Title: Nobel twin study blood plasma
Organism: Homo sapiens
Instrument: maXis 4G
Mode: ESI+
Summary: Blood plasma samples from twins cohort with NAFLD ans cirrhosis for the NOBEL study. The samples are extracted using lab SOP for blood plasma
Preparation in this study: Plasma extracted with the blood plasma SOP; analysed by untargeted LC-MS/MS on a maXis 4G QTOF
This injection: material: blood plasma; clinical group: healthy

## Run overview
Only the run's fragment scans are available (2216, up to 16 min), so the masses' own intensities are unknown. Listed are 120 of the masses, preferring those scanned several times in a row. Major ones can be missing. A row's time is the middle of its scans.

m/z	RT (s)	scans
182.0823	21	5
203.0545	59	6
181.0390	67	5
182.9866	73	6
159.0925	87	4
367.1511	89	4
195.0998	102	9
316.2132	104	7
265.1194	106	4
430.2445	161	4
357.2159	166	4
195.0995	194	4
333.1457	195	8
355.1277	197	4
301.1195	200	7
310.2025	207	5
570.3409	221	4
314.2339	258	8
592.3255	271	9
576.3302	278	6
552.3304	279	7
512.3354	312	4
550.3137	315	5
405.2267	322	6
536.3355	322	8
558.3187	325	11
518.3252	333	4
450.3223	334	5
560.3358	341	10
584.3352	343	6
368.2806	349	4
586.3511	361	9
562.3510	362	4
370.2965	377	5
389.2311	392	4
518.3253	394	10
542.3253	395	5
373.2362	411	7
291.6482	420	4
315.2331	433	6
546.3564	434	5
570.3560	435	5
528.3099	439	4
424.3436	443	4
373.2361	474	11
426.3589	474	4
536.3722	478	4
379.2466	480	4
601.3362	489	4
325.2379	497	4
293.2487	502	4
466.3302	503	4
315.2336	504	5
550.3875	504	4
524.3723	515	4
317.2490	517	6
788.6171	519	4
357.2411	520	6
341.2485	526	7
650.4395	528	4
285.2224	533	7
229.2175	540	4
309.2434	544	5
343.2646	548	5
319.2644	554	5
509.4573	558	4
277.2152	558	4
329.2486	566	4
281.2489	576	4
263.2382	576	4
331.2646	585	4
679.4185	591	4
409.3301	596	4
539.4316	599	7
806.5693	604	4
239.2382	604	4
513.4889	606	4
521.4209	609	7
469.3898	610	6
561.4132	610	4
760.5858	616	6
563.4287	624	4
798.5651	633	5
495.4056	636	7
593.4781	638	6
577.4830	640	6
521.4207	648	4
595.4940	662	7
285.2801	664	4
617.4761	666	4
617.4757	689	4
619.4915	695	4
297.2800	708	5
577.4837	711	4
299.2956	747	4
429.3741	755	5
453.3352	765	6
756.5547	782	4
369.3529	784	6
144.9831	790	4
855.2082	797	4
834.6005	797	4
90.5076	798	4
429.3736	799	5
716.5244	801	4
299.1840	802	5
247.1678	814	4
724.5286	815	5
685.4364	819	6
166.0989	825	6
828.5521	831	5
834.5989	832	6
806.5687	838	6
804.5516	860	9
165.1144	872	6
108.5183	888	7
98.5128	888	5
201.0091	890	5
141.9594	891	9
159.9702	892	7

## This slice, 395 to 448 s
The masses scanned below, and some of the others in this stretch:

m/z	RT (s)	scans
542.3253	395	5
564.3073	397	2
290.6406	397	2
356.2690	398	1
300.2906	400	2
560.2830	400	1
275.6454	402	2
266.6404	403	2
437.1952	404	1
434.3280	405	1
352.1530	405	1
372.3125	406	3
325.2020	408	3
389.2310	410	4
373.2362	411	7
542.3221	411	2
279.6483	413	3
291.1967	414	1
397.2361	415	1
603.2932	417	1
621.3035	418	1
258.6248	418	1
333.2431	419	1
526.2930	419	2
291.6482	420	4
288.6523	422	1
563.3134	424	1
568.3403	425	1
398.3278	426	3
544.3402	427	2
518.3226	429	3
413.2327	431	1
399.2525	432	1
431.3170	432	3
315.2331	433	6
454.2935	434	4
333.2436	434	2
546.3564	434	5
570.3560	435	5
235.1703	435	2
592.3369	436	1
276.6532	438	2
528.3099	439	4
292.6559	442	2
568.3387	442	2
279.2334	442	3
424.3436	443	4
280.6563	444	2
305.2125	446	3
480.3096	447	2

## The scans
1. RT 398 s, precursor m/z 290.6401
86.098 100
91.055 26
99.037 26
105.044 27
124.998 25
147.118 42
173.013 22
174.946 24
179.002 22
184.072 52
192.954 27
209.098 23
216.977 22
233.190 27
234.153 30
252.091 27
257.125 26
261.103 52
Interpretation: Formula: undetermined. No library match.

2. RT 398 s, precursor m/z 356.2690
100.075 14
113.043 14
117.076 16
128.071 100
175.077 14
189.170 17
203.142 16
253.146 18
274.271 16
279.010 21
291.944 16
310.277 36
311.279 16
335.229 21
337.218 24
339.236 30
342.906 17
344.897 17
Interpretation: Formula: undetermined. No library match.

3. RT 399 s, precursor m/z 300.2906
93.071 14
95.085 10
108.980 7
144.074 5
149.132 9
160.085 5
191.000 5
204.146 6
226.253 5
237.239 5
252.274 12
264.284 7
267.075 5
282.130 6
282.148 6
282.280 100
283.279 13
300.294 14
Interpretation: Likely formula C18H37NO2 ([M+H]+, ion C18H38NO2+). Estimated probability 0.81.
Peak assignments:
  300.294: C18H38NO2+ precursor
  282.280: C18H36NO+
  226.253: C15H32N+
  149.132: C11H17+
  95.085: C7H11+
  93.071: C7H9+

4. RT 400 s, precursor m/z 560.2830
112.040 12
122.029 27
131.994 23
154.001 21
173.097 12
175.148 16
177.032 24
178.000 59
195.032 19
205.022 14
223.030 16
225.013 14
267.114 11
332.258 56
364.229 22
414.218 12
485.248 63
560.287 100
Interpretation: Small ions: 112.040 C5H6NO2+. Formula: undetermined. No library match.

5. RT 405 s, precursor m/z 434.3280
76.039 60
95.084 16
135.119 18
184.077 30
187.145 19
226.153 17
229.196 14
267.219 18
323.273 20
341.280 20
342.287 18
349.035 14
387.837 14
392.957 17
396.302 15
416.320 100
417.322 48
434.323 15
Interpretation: [M+H]+ of C26H43NO4; probably Glycolithocholic acid, CC(CCC(=O)NCC(=O)O)C1CCC2C3CCC4CC(O)CCC4(C)C3CCC12C or a near isomer.

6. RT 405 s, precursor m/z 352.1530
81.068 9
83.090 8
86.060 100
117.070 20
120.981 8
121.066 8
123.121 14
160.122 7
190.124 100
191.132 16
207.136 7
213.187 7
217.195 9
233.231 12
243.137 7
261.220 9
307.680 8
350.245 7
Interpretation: Small ions: 121.066 C8H9O+, 117.070 C9H9+, 86.060 C4H8NO+. Formula: undetermined. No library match.

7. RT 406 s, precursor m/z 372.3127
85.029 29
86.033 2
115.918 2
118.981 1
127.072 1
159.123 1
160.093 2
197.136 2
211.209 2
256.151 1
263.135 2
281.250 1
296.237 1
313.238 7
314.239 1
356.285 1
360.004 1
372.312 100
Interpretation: Composition C21H42NO4+; not identified further. Estimated probability 0.99. Class: Fatty Acyls.
Peak assignments:
  372.312: C21H42NO4+ precursor
  313.238: C18H33O4+
  281.250: C18H33O2+
  85.029: C4H5O2+

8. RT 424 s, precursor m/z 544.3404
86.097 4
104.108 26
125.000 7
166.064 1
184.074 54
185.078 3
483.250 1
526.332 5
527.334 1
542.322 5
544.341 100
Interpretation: lysophosphatidylcholine; LPC 20:4; C28H50NO7P; [M+H]+.
Peak assignments:
  544.341: C28H51NO7P+ precursor
  526.332: C28H49NO6P+
  184.074: C5H15NO4P+
  125.000: C2H6O4P+
  104.108: C5H14NO+
  86.097: C5H12N+

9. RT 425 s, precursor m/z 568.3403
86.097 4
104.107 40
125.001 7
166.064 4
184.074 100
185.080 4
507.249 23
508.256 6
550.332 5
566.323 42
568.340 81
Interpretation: Level 3: LPC 22:6 | C30H50NO7P | [M+H]+.
Peak assignments:
  568.340: C30H51NO7P+ precursor
  550.332: C30H49NO6P+
  184.074: C5H15NO4P+
  166.064: C5H13NO3P+
  125.001: C2H6O4P+
  104.107: C5H14NO+
  86.097: C5H12N+

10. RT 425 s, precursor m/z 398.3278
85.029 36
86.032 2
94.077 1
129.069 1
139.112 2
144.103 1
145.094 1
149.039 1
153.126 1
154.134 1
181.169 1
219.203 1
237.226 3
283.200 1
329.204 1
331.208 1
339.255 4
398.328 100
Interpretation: [M+H]+ of CAR 16:1, C23H43NO4 (rule-based lipid annotation).
Peak assignments:
  398.328: C23H44NO4+ precursor
  339.255: C20H35O4+
  139.112: C9H15O+
  85.029: C4H5O2+

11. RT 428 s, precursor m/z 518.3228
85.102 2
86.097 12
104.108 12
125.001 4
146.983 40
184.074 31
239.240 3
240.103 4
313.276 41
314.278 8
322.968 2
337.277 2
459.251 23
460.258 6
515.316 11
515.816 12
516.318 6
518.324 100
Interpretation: Lipid LPC 16:0 (C24H50NO7P, [M+Na]+); chains and positions are not fixed. Estimated probability 0.94.
Peak assignments:
  459.251: C21H41NaO7P+
  337.277: C21H37O3+
  313.276: C19H37O3+
  239.240: C16H31O+
  146.983: C2H5NaO4P+
  104.108: C5H14NO+
  86.097: C5H12N+

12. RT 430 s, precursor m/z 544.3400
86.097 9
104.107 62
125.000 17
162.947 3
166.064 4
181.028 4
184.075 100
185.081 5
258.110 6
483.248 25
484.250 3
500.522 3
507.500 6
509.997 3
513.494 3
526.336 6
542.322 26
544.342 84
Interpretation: Fragments are those of a lysophosphatidylcholine. Mass fits LPC 20:4, C28H50NO7P, as [M+H]+. The chain is known only by its carbons and double bonds.
Peak assignments:
  544.342: C28H51NO7P+ precursor
  258.110: C8H21NO6P+
  185.081: C9H13O4+
  184.075: C5H15NO4P+
  166.064: C5H13NO3P+
  125.000: C2H6O4P+
  104.107: C5H14NO+
  86.097: C5H12N+

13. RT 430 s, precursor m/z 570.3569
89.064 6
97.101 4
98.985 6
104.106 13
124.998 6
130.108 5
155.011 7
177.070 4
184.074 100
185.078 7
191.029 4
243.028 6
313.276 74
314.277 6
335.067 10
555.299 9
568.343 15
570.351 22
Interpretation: lysophosphatidylcholine; LPC 22:5; C30H52NO7P; [M+H]+.
Peak assignments:
  313.276: C19H37O3+
  184.074: C5H15NO4P+
  177.070: C14H9+
  155.011: C3H8O5P+
  104.106: C5H14NO+
  98.985: H4O4P+
  97.101: C7H13+

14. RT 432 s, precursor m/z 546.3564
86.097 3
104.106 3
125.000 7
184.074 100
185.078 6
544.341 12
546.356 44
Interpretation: Lipid: LPC 20:3 (C28H52NO7P, [M+H]+).
Peak assignments:
  546.356: C28H53NO7P+ precursor
  184.074: C5H15NO4P+
  125.000: C2H6O4P+

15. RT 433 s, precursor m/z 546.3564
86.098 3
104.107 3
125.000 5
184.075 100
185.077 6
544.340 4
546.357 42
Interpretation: LPC 20:3, C28H52NO7P, [M+H]+; lysophosphatidylcholine by its class-specific fragments.
Peak assignments:
  546.357: C28H53NO7P+ precursor
  184.075: C5H15NO4P+
  125.000: C2H6O4P+

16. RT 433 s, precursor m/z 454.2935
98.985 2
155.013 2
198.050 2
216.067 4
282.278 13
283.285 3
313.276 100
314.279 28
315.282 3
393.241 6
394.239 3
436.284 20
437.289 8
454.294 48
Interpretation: lysophosphatidylethanolamine; LPE 16:0; C21H44NO7P; [M+H]+. Branching and the place of the chain on the backbone are not determined.
Peak assignments:
  454.294: C21H45NO7P+ precursor
  436.284: C21H43NO6P+
  393.241: C19H38O6P+
  313.276: C19H37O3+
  282.278: C18H36NO+

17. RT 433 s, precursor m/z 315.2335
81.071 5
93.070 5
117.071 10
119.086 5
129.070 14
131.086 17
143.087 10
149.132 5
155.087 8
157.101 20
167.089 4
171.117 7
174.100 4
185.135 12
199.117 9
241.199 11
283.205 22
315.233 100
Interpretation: Composition C21H31O2+; not identified further. Estimated probability 0.97.
Peak assignments:
  315.233: C21H31O2+ precursor
  283.205: C20H27O+
  171.117: C13H15+
  157.101: C12H13+
  155.087: C12H11+
  149.132: C11H17+
  143.087: C11H11+
  131.086: C10H11+
  129.070: C10H9+
  119.086: C9H11+
  117.071: C9H9+
  93.070: C7H9+
  81.071: C6H9+

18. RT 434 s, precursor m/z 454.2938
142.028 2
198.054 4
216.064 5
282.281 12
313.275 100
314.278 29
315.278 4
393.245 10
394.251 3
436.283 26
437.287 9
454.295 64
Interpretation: Lipid: LPE 16:0 (C21H44NO7P, [M+H]+).
Peak assignments:
  454.295: C21H45NO7P+ precursor
  436.283: C21H43NO6P+
  393.245: C19H38O6P+
  313.275: C19H37O3+
  282.281: C18H36NO+
  216.064: C5H15NO6P+

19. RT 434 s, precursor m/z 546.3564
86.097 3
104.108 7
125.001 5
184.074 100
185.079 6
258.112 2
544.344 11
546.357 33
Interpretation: lysophosphatidylcholine; LPC 20:3; C28H52NO7P; [M+H]+.
Peak assignments:
  546.357: C28H53NO7P+ precursor
  184.074: C5H15NO4P+
  125.001: C2H6O4P+
  104.108: C5H14NO+

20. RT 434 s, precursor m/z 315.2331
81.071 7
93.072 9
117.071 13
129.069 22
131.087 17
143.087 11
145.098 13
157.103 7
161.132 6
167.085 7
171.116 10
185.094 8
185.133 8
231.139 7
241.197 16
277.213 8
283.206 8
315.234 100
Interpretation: Composition C21H31O2+; not identified further. Estimated probability 1.00.
Peak assignments:
  315.234: C21H31O2+ precursor
  283.206: C20H27O+
  241.197: C18H25+
  231.139: C15H19O2+
  185.133: C14H17+
  167.085: C13H11+
  161.132: C12H17+
  157.103: C12H13+
  143.087: C11H11+
  129.069: C10H9+
  117.071: C9H9+
  93.072: C7H9+
  81.071: C6H9+

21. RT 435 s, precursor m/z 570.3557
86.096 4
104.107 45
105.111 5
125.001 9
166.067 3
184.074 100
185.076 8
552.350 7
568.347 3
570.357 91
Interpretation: Level 3: LPC 22:5 | C30H52NO7P | [M+H]+.
Peak assignments:
  570.357: C30H53NO7P+ precursor
  552.350: C30H51NO6P+
  184.074: C5H15NO4P+
  125.001: C2H6O4P+
  104.107: C5H14NO+
  86.096: C5H12N+

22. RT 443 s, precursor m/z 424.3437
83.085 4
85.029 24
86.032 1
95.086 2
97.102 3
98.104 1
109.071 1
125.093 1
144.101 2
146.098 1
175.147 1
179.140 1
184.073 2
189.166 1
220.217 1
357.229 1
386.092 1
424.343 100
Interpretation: Composition C25H46NO4+; not identified further. Estimated probability 0.98. Class: Fatty Acyls.
Peak assignments:
  424.343: C25H46NO4+ precursor
  189.166: C14H21+
  144.101: C7H14NO2+
  97.102: C7H13+
  95.086: C7H11+
  85.029: C4H5O2+
  83.085: C6H11+

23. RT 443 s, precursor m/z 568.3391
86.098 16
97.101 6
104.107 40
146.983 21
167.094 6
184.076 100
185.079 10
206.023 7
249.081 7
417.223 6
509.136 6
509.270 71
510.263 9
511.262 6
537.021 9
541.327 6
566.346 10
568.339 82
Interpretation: Composition C28H52NNaO7P+; not identified further. Estimated probability 0.96. Class: Glycerophospholipids. Another ion of the same compound would help confirm this.
Peak assignments:
  568.339: C28H52NNaO7P+ precursor
  541.327: C27H51NaO7P+
  510.263: C24H42NNaO7P+
  509.270: C25H43NaO7P+
  184.076: C12H10NO+
  146.983: C2H5NaO4P+
  104.107: C5H14NO+
  97.101: C7H13+
  86.098: C5H12N+

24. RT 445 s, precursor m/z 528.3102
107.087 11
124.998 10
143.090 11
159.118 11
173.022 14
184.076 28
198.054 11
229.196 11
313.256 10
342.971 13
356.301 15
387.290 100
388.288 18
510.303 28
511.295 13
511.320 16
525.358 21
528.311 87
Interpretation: Composition C27H47NO7P+; not identified further. Estimated probability 0.93. Class: Glycerophospholipids.
Peak assignments:
  528.311: C27H47NO7P+ precursor
  510.303: C27H45NO6P+
  388.288: C24H38NO3+
  387.290: C25H39O3+
  313.256: C22H33O+
  229.196: C17H25+
  184.076: C12H10NO+
  173.022: C3H10O6P+
  159.118: C12H15+
  107.087: C8H11+

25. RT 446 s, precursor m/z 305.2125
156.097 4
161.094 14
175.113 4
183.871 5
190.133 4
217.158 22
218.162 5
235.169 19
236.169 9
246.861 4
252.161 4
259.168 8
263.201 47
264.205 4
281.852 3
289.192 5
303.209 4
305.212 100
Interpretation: Composition C19H29O3+; not identified further. Estimated probability 0.96.
Peak assignments:
  305.212: C19H29O3+ precursor
  263.201: C17H27O2+
  235.169: C15H23O2+
  217.158: C15H21O+
  175.113: C12H15O+

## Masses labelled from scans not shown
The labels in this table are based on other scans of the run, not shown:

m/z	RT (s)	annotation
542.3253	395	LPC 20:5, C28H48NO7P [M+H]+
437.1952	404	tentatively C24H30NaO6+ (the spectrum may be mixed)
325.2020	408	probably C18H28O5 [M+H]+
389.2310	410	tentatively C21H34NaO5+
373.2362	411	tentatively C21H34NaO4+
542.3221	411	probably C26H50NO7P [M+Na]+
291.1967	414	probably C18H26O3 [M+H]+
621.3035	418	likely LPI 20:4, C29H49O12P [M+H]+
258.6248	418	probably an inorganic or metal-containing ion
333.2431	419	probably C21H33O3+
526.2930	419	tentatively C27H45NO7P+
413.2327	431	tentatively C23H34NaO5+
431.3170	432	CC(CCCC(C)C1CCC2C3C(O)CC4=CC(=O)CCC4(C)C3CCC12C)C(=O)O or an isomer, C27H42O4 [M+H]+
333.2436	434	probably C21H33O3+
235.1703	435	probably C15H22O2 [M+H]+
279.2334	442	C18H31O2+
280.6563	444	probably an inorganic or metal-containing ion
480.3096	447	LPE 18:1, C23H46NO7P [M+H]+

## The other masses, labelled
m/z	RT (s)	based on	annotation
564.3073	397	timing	probably [M+Na]+ of the molecule that gives 542.3253 (LPC 20:5)
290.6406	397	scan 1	unknown
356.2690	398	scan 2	unknown
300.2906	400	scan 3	probably C18H37NO2 [M+H]+
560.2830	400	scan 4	unknown
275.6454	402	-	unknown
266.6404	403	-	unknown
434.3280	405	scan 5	likely Glycolithocholic acid or an isomer, C26H43NO4 [M+H]+
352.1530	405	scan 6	unknown
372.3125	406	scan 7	C21H42NO4+
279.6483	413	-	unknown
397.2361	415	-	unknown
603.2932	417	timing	probably [M+H-H2O]+ of the molecule that gives 621.3035 (likely LPI 20:4)
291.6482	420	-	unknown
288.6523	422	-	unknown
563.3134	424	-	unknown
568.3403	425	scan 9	LPC 22:6, C30H50NO7P [M+H]+
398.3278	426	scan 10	CAR 16:1, C23H43NO4 [M+H]+
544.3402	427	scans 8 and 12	LPC 20:4, C28H50NO7P [M+H]+
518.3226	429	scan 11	LPC 16:0, C24H50NO7P [M+Na]+
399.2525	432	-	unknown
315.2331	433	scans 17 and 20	C21H31O2+
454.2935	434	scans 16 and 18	LPE 16:0, C21H44NO7P [M+H]+
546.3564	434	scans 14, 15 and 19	LPC 20:3, C28H52NO7P [M+H]+
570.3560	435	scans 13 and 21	LPC 22:5, C30H52NO7P [M+H]+
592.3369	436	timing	probably [M+Na]+ of the molecule that gives 570.3560 (LPC 22:5)
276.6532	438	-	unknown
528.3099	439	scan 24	C27H47NO7P+
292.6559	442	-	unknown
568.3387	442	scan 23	probably C28H52NNaO7P+
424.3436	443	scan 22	C25H46NO4+
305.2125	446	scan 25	C19H29O3+

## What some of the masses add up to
- At 395 s, 2 masses probably come from one molecule, LPC 20:5 (C28H48NO7P): 542.3253 [M+H]+ and 564.3073 [M+Na]+.
- At 418 s, 2 masses probably come from one molecule, likely LPI 20:4 (C29H49O12P): 621.3035 [M+H]+ and 603.2932 [M+H-H2O]+.
- At 435 s, 2 masses probably come from one molecule, LPC 22:5 (C30H52NO7P): 570.3560 [M+H]+ and 592.3369 [M+Na]+.